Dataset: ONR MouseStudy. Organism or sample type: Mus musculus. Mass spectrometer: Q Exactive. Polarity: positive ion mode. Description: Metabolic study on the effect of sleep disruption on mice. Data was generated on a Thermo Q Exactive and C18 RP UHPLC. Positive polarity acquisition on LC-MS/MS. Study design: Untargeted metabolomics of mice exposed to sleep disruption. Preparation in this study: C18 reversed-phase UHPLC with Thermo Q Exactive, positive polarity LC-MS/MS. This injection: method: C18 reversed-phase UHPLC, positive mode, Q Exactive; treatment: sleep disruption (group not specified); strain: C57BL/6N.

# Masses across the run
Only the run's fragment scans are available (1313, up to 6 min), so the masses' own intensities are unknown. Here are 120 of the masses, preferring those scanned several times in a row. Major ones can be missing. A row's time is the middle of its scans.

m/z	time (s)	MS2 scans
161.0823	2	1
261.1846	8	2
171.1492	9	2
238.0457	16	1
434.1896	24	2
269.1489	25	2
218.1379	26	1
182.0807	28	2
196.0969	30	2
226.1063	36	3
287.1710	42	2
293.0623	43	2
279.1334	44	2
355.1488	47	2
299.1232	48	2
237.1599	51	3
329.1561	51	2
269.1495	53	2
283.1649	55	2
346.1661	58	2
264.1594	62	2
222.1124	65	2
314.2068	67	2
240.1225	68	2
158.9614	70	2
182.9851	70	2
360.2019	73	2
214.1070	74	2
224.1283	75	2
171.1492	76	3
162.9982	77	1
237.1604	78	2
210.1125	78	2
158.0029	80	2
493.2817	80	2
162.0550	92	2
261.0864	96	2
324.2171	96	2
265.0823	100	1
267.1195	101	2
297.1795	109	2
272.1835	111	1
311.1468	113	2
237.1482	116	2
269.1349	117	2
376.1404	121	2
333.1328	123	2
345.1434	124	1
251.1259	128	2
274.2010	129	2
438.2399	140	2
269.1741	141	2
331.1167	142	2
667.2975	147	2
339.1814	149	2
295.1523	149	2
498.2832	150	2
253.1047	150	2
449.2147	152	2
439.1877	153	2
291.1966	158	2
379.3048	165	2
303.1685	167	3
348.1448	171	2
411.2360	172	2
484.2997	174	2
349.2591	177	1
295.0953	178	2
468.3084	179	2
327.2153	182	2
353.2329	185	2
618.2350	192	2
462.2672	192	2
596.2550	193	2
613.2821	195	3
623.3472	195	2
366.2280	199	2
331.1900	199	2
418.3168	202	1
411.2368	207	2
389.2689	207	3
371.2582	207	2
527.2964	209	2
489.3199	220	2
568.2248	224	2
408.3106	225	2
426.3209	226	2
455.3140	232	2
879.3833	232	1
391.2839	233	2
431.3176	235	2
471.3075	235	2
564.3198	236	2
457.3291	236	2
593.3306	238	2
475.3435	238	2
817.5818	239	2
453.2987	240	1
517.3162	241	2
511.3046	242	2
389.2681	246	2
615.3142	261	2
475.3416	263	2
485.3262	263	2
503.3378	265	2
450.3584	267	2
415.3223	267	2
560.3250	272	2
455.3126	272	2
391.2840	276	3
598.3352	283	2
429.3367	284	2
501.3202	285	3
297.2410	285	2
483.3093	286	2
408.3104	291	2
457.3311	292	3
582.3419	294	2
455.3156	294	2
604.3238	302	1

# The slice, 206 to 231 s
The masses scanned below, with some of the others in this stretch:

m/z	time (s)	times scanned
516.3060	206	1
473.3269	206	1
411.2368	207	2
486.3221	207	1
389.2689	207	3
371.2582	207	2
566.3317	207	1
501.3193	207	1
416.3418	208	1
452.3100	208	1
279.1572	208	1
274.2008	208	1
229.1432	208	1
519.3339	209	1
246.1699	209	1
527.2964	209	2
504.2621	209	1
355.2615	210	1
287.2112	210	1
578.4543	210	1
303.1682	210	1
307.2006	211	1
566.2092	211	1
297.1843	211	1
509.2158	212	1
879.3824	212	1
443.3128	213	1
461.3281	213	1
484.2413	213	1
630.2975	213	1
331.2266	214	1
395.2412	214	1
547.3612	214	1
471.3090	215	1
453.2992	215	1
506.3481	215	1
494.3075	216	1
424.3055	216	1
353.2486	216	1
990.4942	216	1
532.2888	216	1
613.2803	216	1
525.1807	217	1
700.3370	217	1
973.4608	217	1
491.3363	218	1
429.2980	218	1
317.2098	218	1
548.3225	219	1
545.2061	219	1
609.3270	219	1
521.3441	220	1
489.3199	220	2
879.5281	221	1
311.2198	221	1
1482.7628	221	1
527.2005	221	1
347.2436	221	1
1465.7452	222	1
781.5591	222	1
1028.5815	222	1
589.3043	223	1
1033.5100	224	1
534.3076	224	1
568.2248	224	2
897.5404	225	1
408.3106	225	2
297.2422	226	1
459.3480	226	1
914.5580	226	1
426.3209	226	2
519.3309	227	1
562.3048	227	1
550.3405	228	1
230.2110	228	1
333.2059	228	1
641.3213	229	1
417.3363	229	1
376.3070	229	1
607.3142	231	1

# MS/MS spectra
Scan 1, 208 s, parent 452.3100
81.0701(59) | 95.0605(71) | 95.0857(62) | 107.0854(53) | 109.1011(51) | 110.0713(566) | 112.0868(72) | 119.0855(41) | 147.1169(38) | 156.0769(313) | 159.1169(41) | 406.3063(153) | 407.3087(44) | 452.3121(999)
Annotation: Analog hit: His-CA | CC(CCC(=O)NC(Cc1c[nH]cn1)C(=O)O)C1CCC2C3C(O)CC4CC(O)CCC4(C)C3CC(O)C12C | [M+H-H2O]+ | delta -76.0313 | -C6H4. 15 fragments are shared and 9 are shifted. That gives C24H42N3O5+. The scaffold is a hypothesis.
Peak assignments:
81.0701: C6H9+
95.0605: C5H7N2+
95.0857: C7H11+
107.0854: C8H11+
109.1011: C8H13+
110.0713: C5H8N3+
112.0868: C5H10N3+
119.0855: C9H11+
147.1169: C11H15+
156.0769: C6H10N3O2+
159.1169: C12H15+
452.3121: C24H42N3O5+ precursor

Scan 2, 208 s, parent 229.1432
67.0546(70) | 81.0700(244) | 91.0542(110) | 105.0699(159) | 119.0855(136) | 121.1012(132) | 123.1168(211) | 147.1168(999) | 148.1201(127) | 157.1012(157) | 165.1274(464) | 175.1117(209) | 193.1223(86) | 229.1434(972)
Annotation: Composition C12H21O4+; not identified further.
Peak assignments:
67.0546: C5H7+ (loss of C7H14O4)
81.0700: C6H9+ (loss of C6H12O4)
91.0542: C7H7+
105.0699: C8H9+
119.0855: C9H11+
123.1168: C9H15+ (loss of C3H6O4)
147.1168: C11H15+
157.1012: C12H13+
165.1274: C11H17O+ (loss of CH2O2 + H2O)
175.1117: C12H15O+ (loss of 3 H2O)
193.1223: C12H17O2+ (loss of 2 H2O)
229.1434: C12H21O4+ precursor

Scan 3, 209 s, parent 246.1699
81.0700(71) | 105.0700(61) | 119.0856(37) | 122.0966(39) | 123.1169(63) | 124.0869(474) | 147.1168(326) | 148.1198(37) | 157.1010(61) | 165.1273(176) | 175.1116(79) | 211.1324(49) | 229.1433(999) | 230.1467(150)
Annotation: Tentatively the lipid FA 12:2;O2 (C12H20O4, [M+NH4]+).
Peak assignments:
81.0700: C6H9+ (loss of C6H15NO4)
105.0700: C8H9+
123.1169: C9H15+ (loss of C3H9NO4)
147.1168: C11H15+
157.1010: C12H13+
165.1273: C11H17O+
175.1116: C12H15O+
211.1324: C12H19O3+ (loss of H2O + NH3)
229.1433: C12H21O4+ (loss of NH3)

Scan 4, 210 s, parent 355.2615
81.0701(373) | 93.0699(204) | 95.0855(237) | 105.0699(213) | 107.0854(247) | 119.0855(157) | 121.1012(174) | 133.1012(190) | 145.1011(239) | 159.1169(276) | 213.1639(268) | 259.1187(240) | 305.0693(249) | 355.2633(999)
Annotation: Ion formula probably C24H35O2+.
Peak assignments:
81.0701: C6H9+
93.0699: C7H9+
95.0855: C7H11+
105.0699: C8H9+
107.0854: C8H11+
119.0855: C9H11+
145.1011: C11H13+
159.1169: C12H15+ (loss of C12H20O2)
213.1639: C16H21+ (loss of C8H14O2)
355.2633: C24H35O2+ precursor

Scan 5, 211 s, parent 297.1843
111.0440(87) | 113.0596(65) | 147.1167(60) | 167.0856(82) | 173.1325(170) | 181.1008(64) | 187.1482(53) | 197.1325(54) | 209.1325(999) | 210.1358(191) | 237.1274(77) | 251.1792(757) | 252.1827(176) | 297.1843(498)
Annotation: Ion C20H25O2+, likely [M+H]+ of C20H24O2; structure open.
Ranked candidates for C20H24O2 [M+H]+:
0.44 CC(C)c1ccc2c(c1)CCC1C3=C(CCC21C)C(=O)OC3
0.56 other
Peak assignments:
111.0440: C6H7O2+ (loss of C14H18)
113.0596: C6H9O2+ (loss of C14H16)
147.1167: C11H15+ (loss of C9H10O2)
167.0856: C13H11+ (loss of C7H14O2)
173.1325: C13H17+ (loss of C7H8O2)
181.1008: C14H13+ (loss of C6H12O2)
187.1482: C14H19+ (loss of C6H6O2)
197.1325: C15H17+ (loss of C5H8O2)
209.1325: C16H17+ (loss of C4H8O2)
237.1274: C17H17O+ (loss of C3H8O)
251.1792: C19H23+ (loss of CH2O2)
297.1843: C20H25O2+ precursor

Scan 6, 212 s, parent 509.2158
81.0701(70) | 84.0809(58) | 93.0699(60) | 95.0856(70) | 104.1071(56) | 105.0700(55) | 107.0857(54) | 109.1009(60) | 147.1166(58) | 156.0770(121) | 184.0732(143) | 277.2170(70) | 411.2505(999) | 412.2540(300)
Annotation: Ion C24H38NaO8S+, likely [M+Na]+ of C24H38O8S; structure open. This scan alone may not settle the call.
Ranked candidates for C24H38O8S [M+Na]+:
0.10 CC(CCC(=O)O)C1CCC2C3C(O)CC4CC(OS(=O)(=O)O)CCC4(C)C3CC(=O)C12C (in silico)
0.10 CC(CCC(=O)O)C1CCC2C3C(OS(=O)(=O)O)CC4CC(=O)CCC4(C)C3CC(O)C12C
0.80 other
Peak assignments:
81.0701: C6H9+
93.0699: C7H9+
95.0856: C7H11+
105.0700: C8H9+
107.0857: C8H11+
109.1009: C8H13+
147.1166: C11H15+
277.2170: C18H29O2+
411.2505: C24H36NaO4+ (loss of H2O4S)

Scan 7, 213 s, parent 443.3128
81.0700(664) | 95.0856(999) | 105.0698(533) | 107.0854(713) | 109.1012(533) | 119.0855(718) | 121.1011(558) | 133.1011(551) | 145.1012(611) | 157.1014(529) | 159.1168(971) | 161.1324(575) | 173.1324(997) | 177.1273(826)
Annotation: Formula candidates: C23H43N2O6+ 0.21. Small ions: 173.1324 C13H17+, 161.1324 C12H17+, 159.1168 C12H15+, 157.1014 C12H13+, 145.1012 C11H13+, 119.0855 C9H11+, 109.1012 C8H13+, 107.0854 C8H11+, 105.0698 C8H9+, 95.0856 C7H11+, 81.0700 C6H9+.

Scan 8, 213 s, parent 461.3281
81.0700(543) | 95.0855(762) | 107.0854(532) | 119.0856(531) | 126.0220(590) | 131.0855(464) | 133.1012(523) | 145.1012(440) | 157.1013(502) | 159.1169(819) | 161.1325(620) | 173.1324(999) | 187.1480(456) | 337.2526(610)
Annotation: Ion formula probably C28H45O5+. This scan alone may not settle the call.
Peak assignments:
81.0700: C6H9+
95.0855: C7H11+
107.0854: C8H11+
119.0856: C9H11+
131.0855: C10H11+
145.1012: C11H13+
157.1013: C12H13+
159.1169: C12H15+
161.1325: C12H17+
173.1324: C13H17+
187.1480: C14H19+

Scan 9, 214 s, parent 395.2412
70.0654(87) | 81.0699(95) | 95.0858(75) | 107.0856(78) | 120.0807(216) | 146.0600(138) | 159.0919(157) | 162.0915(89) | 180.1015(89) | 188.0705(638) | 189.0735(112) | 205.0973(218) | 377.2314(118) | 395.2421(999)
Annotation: Precursor loses H2O to 377.2314. Small ions: 159.0919 C10H11N2+, 120.0807 C8H10N+, 107.0856 C8H11+, 95.0858 C7H11+, 81.0699 C6H9+, 70.0654 C4H8N+.

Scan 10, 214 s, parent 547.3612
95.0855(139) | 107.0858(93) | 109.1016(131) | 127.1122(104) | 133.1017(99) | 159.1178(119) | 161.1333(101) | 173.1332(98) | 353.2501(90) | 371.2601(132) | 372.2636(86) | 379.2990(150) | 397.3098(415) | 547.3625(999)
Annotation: Ion formula probably C32H51O7+.
Peak assignments:
95.0855: C7H11+
107.0858: C8H11+
109.1016: C8H13+
127.1122: C8H15O+
159.1178: C12H15+
161.1333: C12H17+
173.1332: C13H17+
371.2601: C24H35O3+ (loss of C8H16O4)
379.2990: C27H39O+ (loss of C5H12O6)
397.3098: C27H41O2+ (loss of C5H10O5)
547.3625: C32H51O7+ precursor

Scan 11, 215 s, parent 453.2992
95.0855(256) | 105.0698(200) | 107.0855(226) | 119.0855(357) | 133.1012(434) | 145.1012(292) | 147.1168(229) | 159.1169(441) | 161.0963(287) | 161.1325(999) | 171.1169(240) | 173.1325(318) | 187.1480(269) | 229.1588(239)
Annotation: Composition C29H41O4+; not identified further.
Peak assignments:
95.0855: C7H11+
105.0698: C8H9+
107.0855: C8H11+
119.0855: C9H11+
145.1012: C11H13+
147.1168: C11H15+
159.1169: C12H15+
161.0963: C11H13O+
161.1325: C12H17+
171.1169: C13H15+
173.1325: C13H17+
187.1480: C14H19+
229.1588: C16H21O+

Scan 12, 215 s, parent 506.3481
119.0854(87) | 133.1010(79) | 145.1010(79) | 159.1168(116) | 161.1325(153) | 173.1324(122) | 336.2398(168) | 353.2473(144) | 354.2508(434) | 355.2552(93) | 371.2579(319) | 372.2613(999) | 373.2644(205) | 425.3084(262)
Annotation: Ion formula probably C29H48NO6+. This scan alone may not settle the call. Much of the strong signal is not assigned to this ion.

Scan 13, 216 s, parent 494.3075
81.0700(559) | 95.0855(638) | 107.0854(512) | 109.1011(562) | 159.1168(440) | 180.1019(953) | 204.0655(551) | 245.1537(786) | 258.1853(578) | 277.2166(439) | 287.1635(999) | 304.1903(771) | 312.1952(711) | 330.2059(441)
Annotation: Small ions: 159.1168 C12H15+, 109.1011 C8H13+, 107.0854 C8H11+, 95.0855 C7H11+, 81.0700 C6H9+.

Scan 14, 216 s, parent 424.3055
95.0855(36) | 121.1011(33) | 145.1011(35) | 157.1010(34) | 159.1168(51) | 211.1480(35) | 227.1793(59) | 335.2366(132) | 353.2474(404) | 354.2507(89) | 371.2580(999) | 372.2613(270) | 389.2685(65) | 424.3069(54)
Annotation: [M+NH4]+ of C24H38O5; probably 3-Dehydrocholic acid, CC(CCC(=O)O)C1CCC2C3C(O)CC4CC(=O)CCC4(C)C3CC(O)C12C or a near isomer. Class: Steroids and steroid derivatives.
Ranked candidates for C24H38O5 [M+NH4]+:
0.39 3-Dehydrocholic acid, CC(CCC(=O)O)C1CCC2C3C(O)CC4CC(=O)CCC4(C)C3CC(O)C12C
0.61 other
Peak assignments:
159.1168: C12H15+
227.1793: C17H23+
335.2366: C24H31O+
353.2474: C24H33O2+
371.2580: C24H35O3+ (loss of 2 H2O + NH3)
389.2685: C24H37O4+ (loss of H2O + NH3)
424.3069: C24H42NO5+ precursor

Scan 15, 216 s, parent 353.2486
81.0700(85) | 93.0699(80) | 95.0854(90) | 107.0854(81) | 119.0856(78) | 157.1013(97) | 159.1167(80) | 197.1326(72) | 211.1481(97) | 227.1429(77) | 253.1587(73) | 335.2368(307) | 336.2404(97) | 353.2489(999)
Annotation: Ion formula probably C24H33O2+. May be an in-source fragment.
Peak assignments:
81.0700: C6H9+
93.0699: C7H9+
95.0854: C7H11+
107.0854: C8H11+
119.0856: C9H11+
157.1013: C12H13+ (loss of C12H20O2)
159.1167: C12H15+ (loss of C12H18O2)
197.1326: C15H17+ (loss of C9H16O2)
211.1481: C16H19+ (loss of C8H14O2)
227.1429: C16H19O+ (loss of C8H14O)
253.1587: C18H21O+ (loss of C6H12O)
335.2368: C24H31O+ (loss of H2O)
353.2489: C24H33O2+ precursor

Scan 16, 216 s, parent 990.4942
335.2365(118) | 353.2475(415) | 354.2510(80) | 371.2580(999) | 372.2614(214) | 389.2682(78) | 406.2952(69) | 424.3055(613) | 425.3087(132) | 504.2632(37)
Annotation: Composition C48H80NO16S2+; not identified further. This ion alone may not settle the call.
Peak assignments:
335.2365: C24H31O+
353.2475: C24H33O2+
371.2580: C24H35O3+
389.2682: C24H37O4+
406.2952: C24H40NO4+

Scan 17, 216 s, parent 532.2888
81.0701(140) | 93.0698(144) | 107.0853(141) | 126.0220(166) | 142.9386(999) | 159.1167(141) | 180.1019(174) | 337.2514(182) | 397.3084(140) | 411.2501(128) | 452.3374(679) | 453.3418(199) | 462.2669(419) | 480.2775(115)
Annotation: Small ions: 159.1167 C12H15+, 107.0853 C8H11+, 93.0698 C7H9+, 81.0701 C6H9+.

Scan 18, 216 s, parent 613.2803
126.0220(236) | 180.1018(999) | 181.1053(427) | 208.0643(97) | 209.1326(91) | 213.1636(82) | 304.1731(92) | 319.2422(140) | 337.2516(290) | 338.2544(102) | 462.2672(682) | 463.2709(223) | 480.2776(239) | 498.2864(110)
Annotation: Tentatively 3-Sulfocholyltaurine, CC(CCC(=O)NCCS(=O)(=O)O)C1CCC2C3C(O)CC4CC(OS(=O)(=O)O)CCC4(C)C3CC(O)C12C or a related isomer (C26H45NO10S2, [M+NH4]+).
Ranked candidates for C26H45NO10S2 [M+NH4]+:
0.13 3-Sulfocholyltaurine, CC(CCC(=O)NCCS(=O)(=O)O)C1CCC2C3C(O)CC4CC(OS(=O)(=O)O)CCC4(C)C3CC(O)C12C
0.06 CC(CCC(=O)NCCS(=O)(=O)O)C1CCC2C3C(OS(=O)(=O)O)CC4CC(O)CCC4(C)C3CC(O)C12C
0.04 CC(CCC(=O)NCCS(=O)(=O)O)C1CCC2C3C(OS(=O)(=O)O)C(O)C4CC(O)CCC4(C)C3CCC12C
0.77 other
Peak assignments:
126.0220: C2H8NO3S+
180.1018: C10H14NO2+
208.0643: C7H14NO4S+
213.1636: C16H21+
304.1731: C18H26NOS+
462.2672: C22H40NO9+ (loss of C4H9NOS2)
480.2776: C22H42NO10+ (loss of C4H7NS2)

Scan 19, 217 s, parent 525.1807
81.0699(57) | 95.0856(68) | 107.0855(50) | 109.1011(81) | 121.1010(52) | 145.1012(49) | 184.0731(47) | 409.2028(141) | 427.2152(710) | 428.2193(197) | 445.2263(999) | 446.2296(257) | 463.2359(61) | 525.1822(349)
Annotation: Precursor loses SO3 to 445.2263. Small ions: 109.1011 C8H13+, 95.0856 C7H11+, 81.0699 C6H9+.

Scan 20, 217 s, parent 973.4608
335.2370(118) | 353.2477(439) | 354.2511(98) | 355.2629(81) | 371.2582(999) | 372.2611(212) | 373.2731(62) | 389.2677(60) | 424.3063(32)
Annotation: Composition C48H77O16S2+; not identified further. Class: Steroids and steroid derivatives. This ion alone may not settle the call.
Peak assignments:
335.2370: C24H31O+
353.2477: C24H33O2+
355.2629: C24H35O2+
371.2582: C24H35O3+
373.2731: C24H37O3+
389.2677: C24H37O4+

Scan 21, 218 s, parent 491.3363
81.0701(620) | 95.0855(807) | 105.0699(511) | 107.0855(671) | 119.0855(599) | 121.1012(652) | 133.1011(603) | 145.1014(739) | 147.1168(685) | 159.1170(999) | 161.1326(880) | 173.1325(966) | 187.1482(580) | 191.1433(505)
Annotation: Composition C29H47O6+; not identified further.
Peak assignments:
81.0701: C6H9+
95.0855: C7H11+
105.0699: C8H9+
107.0855: C8H11+
119.0855: C9H11+
145.1014: C11H13+
147.1168: C11H15+
159.1170: C12H15+
161.1326: C12H17+
173.1325: C13H17+
187.1482: C14H19+
191.1433: C13H19O+

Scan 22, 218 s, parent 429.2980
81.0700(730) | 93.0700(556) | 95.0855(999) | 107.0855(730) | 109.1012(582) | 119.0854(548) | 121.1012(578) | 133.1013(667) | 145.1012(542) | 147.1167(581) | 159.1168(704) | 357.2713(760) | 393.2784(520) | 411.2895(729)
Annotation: Composition C27H41O4+; not identified further.
Peak assignments:
81.0700: C6H9+
93.0700: C7H9+
95.0855: C7H11+
107.0855: C8H11+
109.1012: C8H13+
119.0854: C9H11+
145.1012: C11H13+
147.1167: C11H15+
159.1168: C12H15+
393.2784: C27H37O2+ (loss of 2 H2O)
411.2895: C27H39O3+ (loss of H2O)

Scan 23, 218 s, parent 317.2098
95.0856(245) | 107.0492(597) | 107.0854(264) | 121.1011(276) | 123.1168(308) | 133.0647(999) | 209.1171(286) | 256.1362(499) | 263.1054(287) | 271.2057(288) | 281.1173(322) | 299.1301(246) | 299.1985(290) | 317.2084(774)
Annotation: Precursor loses H2O to 299.1985, CH2O2 to 271.2057. Small ions: 123.1168 C9H15+, 107.0854 C8H11+, 95.0856 C7H11+.

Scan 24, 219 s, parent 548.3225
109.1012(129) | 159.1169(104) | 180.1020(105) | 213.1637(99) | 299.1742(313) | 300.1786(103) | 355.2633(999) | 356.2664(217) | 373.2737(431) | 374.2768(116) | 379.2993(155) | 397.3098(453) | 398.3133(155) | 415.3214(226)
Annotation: Ion formula probably C27H50NO8S+. This scan alone may not settle the call.
Peak assignments:
109.1012: C8H13+
159.1169: C12H15+
180.1020: C10H14NO2+
213.1637: C16H21+
299.1742: C15H25NO5+•
355.2633: C24H35O2+
373.2737: C24H37O3+

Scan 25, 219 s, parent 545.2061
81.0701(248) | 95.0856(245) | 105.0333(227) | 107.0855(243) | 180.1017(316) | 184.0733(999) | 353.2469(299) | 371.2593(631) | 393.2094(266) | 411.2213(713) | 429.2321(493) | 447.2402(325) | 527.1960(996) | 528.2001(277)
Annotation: Precursor loses H2O to 527.1960. Small ions: 107.0855 C8H11+, 95.0856 C7H11+, 81.0701 C6H9+.

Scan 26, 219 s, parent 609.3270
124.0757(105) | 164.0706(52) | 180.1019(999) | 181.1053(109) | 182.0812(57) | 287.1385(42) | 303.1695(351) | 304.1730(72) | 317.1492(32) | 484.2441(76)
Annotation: Ion C33H45N4O7+, likely [M+H]+ of C33H44N4O7; structure open.
Peak assignments:
124.0757: C7H10NO+
164.0706: C9H10NO2+
180.1019: C10H14NO2+
182.0812: C9H12NO3+
287.1385: C16H19N2O3+
303.1695: C17H23N2O3+
484.2441: C26H34N3O6+ (loss of C7H11NO)

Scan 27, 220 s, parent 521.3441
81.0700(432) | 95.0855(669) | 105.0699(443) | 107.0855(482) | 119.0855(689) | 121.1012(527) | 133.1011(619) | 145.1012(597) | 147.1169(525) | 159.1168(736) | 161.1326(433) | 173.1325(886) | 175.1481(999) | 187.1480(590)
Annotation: Ion C30H49O7+, likely [M+H]+ of C30H48O7; structure open.
Peak assignments:
81.0700: C6H9+
95.0855: C7H11+
105.0699: C8H9+
107.0855: C8H11+
119.0855: C9H11+
145.1012: C11H13+
147.1169: C11H15+
159.1168: C12H15+
161.1326: C12H17+
173.1325: C13H17+
175.1481: C13H19+
187.1480: C14H19+

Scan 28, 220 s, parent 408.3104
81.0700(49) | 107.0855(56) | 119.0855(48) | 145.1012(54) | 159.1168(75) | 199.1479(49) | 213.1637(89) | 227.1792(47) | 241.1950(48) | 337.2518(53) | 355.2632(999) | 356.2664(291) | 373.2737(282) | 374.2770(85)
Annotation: Tentatively 7alpha-hydroxy-3-oxo-5beta-cholan-24-oate, CC(CCC(=O)O)C1CCC2C3C(O)CC4CC(=O)CCC4(C)C3CCC12C or a related isomer (C24H38O4, [M+NH4]+). Class: Steroids and steroid derivatives.
Peak assignments:
81.0700: C6H9+
107.0855: C8H11+
119.0855: C9H11+
145.1012: C11H13+
159.1168: C12H15+
199.1479: C15H19+
213.1637: C16H21+
337.2518: C24H33O+
355.2632: C24H35O2+ (loss of 2 H2O + NH3)
373.2737: C24H37O3+ (loss of H2O + NH3)

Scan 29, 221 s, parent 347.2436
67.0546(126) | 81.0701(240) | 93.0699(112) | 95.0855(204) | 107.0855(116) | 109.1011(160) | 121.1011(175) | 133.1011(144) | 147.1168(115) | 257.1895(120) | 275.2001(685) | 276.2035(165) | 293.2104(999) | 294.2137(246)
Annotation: Ion C18H35O6+, likely [M+H]+ of C18H34O6; structure open. Class: Fatty Acyls.
Peak assignments:
67.0546: C5H7+
81.0701: C6H9+
93.0699: C7H9+
95.0855: C7H11+
107.0855: C8H11+
109.1011: C8H13+
147.1168: C11H15+
257.1895: C18H25O+
275.2001: C18H27O2+
293.2104: C18H29O3+ (loss of 3 H2O)

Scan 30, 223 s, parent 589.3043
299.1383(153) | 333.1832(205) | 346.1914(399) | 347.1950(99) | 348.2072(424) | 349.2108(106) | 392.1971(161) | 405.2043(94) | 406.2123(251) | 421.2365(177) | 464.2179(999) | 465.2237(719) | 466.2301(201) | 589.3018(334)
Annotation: Ion C33H41N4O6+, likely [M+H]+ of C33H40N4O6; structure open.
Ranked candidates for C33H40N4O6 [M+H]+:
0.10 CC=C1C(=CC2=NC(=Cc3[nH]c(CC4NC(=O)C(CC)=C4C)c(C)c3CCC(=O)O)C(CCC(=O)O)=C2C)NC(=O)C1C (in silico)
0.90 other
Peak assignments:
299.1383: C17H19N2O3+
346.1914: C22H24N3O+
348.2072: C22H26N3O+
392.1971: C23H26N3O3+ (loss of C10H15NO3)
406.2123: C24H28N3O3+ (loss of C9H13NO3)
464.2179: C26H30N3O5+ (loss of C7H11NO)
465.2237: C26H31N3O5+•
589.3018: C33H41N4O6+ precursor

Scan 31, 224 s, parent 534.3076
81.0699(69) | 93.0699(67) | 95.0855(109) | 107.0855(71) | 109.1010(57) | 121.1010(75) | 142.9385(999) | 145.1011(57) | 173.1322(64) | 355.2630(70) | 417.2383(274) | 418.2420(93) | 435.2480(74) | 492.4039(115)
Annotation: Small ions: 173.1322 C13H17+, 145.1011 C11H13+, 109.1010 C8H13+, 107.0855 C8H11+, 95.0855 C7H11+, 93.0699 C7H9+, 81.0699 C6H9+.

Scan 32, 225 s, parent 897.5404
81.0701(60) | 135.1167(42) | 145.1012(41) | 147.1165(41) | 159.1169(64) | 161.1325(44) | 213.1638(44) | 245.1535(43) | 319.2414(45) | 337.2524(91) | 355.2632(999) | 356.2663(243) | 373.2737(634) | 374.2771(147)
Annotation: Ion formula probably C48H78N2NaO12+. This ion alone may not settle the call.
Peak assignments:
81.0701: C6H9+
135.1167: C10H15+
145.1012: C11H13+
147.1165: C11H15+
159.1169: C12H15+
161.1325: C12H17+
213.1638: C16H21+
245.1535: C16H21O2+
337.2524: C24H33O+
355.2632: C24H35O2+
373.2737: C24H37O3+

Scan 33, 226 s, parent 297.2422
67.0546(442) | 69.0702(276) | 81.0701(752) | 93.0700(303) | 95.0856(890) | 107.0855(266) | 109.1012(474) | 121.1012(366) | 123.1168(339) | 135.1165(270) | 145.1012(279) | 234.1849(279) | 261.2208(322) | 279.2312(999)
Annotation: Tentatively the lipid FA 18:1;O2 (C18H34O4, [M+H-H2O]+).
Peak assignments:
67.0546: C5H7+
69.0702: C5H9+
81.0701: C6H9+
93.0700: C7H9+
95.0856: C7H11+
107.0855: C8H11+ (loss of C10H22O3)
109.1012: C8H13+ (loss of C10H20O3)
123.1168: C9H15+ (loss of C9H18O3)
135.1165: C10H15+ (loss of C8H18O3)
145.1012: C11H13+
261.2208: C18H29O+ (loss of 2 H2O)
279.2312: C18H31O2+ (loss of H2O)

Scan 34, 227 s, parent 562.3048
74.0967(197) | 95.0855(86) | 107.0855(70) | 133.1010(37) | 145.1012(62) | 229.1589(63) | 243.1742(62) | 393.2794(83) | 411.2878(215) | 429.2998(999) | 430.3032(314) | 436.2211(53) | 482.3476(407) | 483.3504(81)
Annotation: Ion formula probably C27H48NO9S+.

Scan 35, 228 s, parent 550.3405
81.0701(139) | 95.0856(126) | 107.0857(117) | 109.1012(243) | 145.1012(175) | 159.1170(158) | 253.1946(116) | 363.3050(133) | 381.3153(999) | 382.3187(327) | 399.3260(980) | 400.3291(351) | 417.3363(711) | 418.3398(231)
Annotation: Ion C27H52NO8S+, likely [M+NH4]+ of C27H48O8S; structure open.

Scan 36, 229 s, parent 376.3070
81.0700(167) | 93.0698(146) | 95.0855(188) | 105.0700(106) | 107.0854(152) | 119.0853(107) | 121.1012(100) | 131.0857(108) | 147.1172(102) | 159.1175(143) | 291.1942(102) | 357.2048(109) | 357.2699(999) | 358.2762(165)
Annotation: Ion formula probably C20H42NO5+. This scan alone may not settle the call.

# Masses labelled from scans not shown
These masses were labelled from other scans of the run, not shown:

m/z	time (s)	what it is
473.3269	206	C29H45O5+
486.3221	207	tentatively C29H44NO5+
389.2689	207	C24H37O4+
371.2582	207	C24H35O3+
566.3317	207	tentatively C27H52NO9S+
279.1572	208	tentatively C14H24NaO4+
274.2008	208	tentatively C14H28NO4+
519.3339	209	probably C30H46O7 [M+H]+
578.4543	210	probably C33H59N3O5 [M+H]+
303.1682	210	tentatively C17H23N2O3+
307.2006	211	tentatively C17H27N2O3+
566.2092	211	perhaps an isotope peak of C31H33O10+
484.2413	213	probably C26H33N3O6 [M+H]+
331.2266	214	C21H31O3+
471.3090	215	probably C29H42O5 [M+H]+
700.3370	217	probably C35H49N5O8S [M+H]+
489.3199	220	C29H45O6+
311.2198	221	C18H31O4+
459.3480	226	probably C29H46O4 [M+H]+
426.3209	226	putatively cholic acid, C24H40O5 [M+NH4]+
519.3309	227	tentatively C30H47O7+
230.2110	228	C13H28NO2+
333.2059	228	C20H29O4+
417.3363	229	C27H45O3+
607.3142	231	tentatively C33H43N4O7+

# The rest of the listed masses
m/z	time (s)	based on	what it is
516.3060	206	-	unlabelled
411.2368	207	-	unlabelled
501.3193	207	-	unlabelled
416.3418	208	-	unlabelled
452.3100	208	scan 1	C24H42N3O5+
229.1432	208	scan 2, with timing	probably [M+H]+ of the molecule that gives 246.1699 (tentatively FA 12:2;O2)
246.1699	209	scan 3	tentatively FA 12:2;O2, C12H20O4 [M+NH4]+
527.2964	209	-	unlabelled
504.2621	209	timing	probably [M+NH4]+ of the molecule that gives 509.2158 (C24H38O8S)
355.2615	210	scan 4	tentatively C24H35O2+
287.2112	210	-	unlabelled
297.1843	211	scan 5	probably C20H24O2 [M+H]+
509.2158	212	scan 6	probably C24H38O8S [M+Na]+
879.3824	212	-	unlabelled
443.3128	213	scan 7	unlabelled
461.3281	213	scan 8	tentatively C28H45O5+
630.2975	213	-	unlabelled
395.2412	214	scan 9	unlabelled
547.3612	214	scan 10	tentatively C32H51O7+
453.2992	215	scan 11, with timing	probably [M+H-H2O]+ of the molecule that gives 471.3090 (C29H42O5)
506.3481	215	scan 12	tentatively C29H48NO6+ (the spectrum may be mixed)
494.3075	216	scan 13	unlabelled
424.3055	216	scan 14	likely 3-Dehydrocholic acid or an isomer, C24H38O5 [M+NH4]+
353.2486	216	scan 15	tentatively C24H33O2+
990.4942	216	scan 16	probably C48H80NO16S2+
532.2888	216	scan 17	unlabelled
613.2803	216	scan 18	tentatively 3-Sulfocholyltaurine or an isomer, C26H45NO10S2 [M+NH4]+
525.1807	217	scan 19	unlabelled
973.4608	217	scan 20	probably C48H77O16S2+
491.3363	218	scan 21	C29H47O6+
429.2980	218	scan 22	C27H41O4+
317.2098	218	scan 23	unlabelled
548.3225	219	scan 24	tentatively C27H50NO8S+
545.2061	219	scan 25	unlabelled
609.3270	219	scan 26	probably C33H44N4O7 [M+H]+
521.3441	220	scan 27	probably C30H48O7 [M+H]+
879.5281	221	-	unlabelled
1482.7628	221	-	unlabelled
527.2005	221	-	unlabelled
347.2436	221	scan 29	probably C18H34O6 [M+H]+
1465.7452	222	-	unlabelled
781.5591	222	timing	probably [2M+H]+ of the molecule that gives 408.3106 (tentatively 7alpha-hydroxy-3-oxo-5beta-cholan-24-oate or an isomer)
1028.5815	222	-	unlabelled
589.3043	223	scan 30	probably C33H40N4O6 [M+H]+
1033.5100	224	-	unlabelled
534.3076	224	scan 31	unlabelled
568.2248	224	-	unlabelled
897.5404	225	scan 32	tentatively C48H78N2NaO12+
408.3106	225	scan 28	tentatively 7alpha-hydroxy-3-oxo-5beta-cholan-24-oate or an isomer, C24H38O4 [M+NH4]+
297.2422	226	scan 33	tentatively FA 18:1;O2, C18H34O4 [M+H-H2O]+
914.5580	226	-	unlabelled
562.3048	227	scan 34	tentatively C27H48NO9S+
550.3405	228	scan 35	probably C27H48O8S [M+NH4]+
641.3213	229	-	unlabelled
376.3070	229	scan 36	tentatively C20H42NO5+

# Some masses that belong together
- At 209 s, 2 masses probably come from one molecule, tentatively FA 12:2;O2 (C12H20O4): 246.1699 [M+NH4]+ and 229.1432 [M+H]+.
- At 212 s, 2 masses probably come from one molecule, C24H38O8S: 509.2158 [M+Na]+ and 504.2621 [M+NH4]+.
- At 215 s, 2 masses probably come from one molecule, C29H42O5: 471.3090 [M+H]+ and 453.2992 [M+H-H2O]+.
- At 225 s, 2 masses probably come from one molecule, tentatively 7alpha-hydroxy-3-oxo-5beta-cholan-24-oate or an isomer (C24H38O4): 408.3106 [M+NH4]+ and 781.5591 [2M+H]+.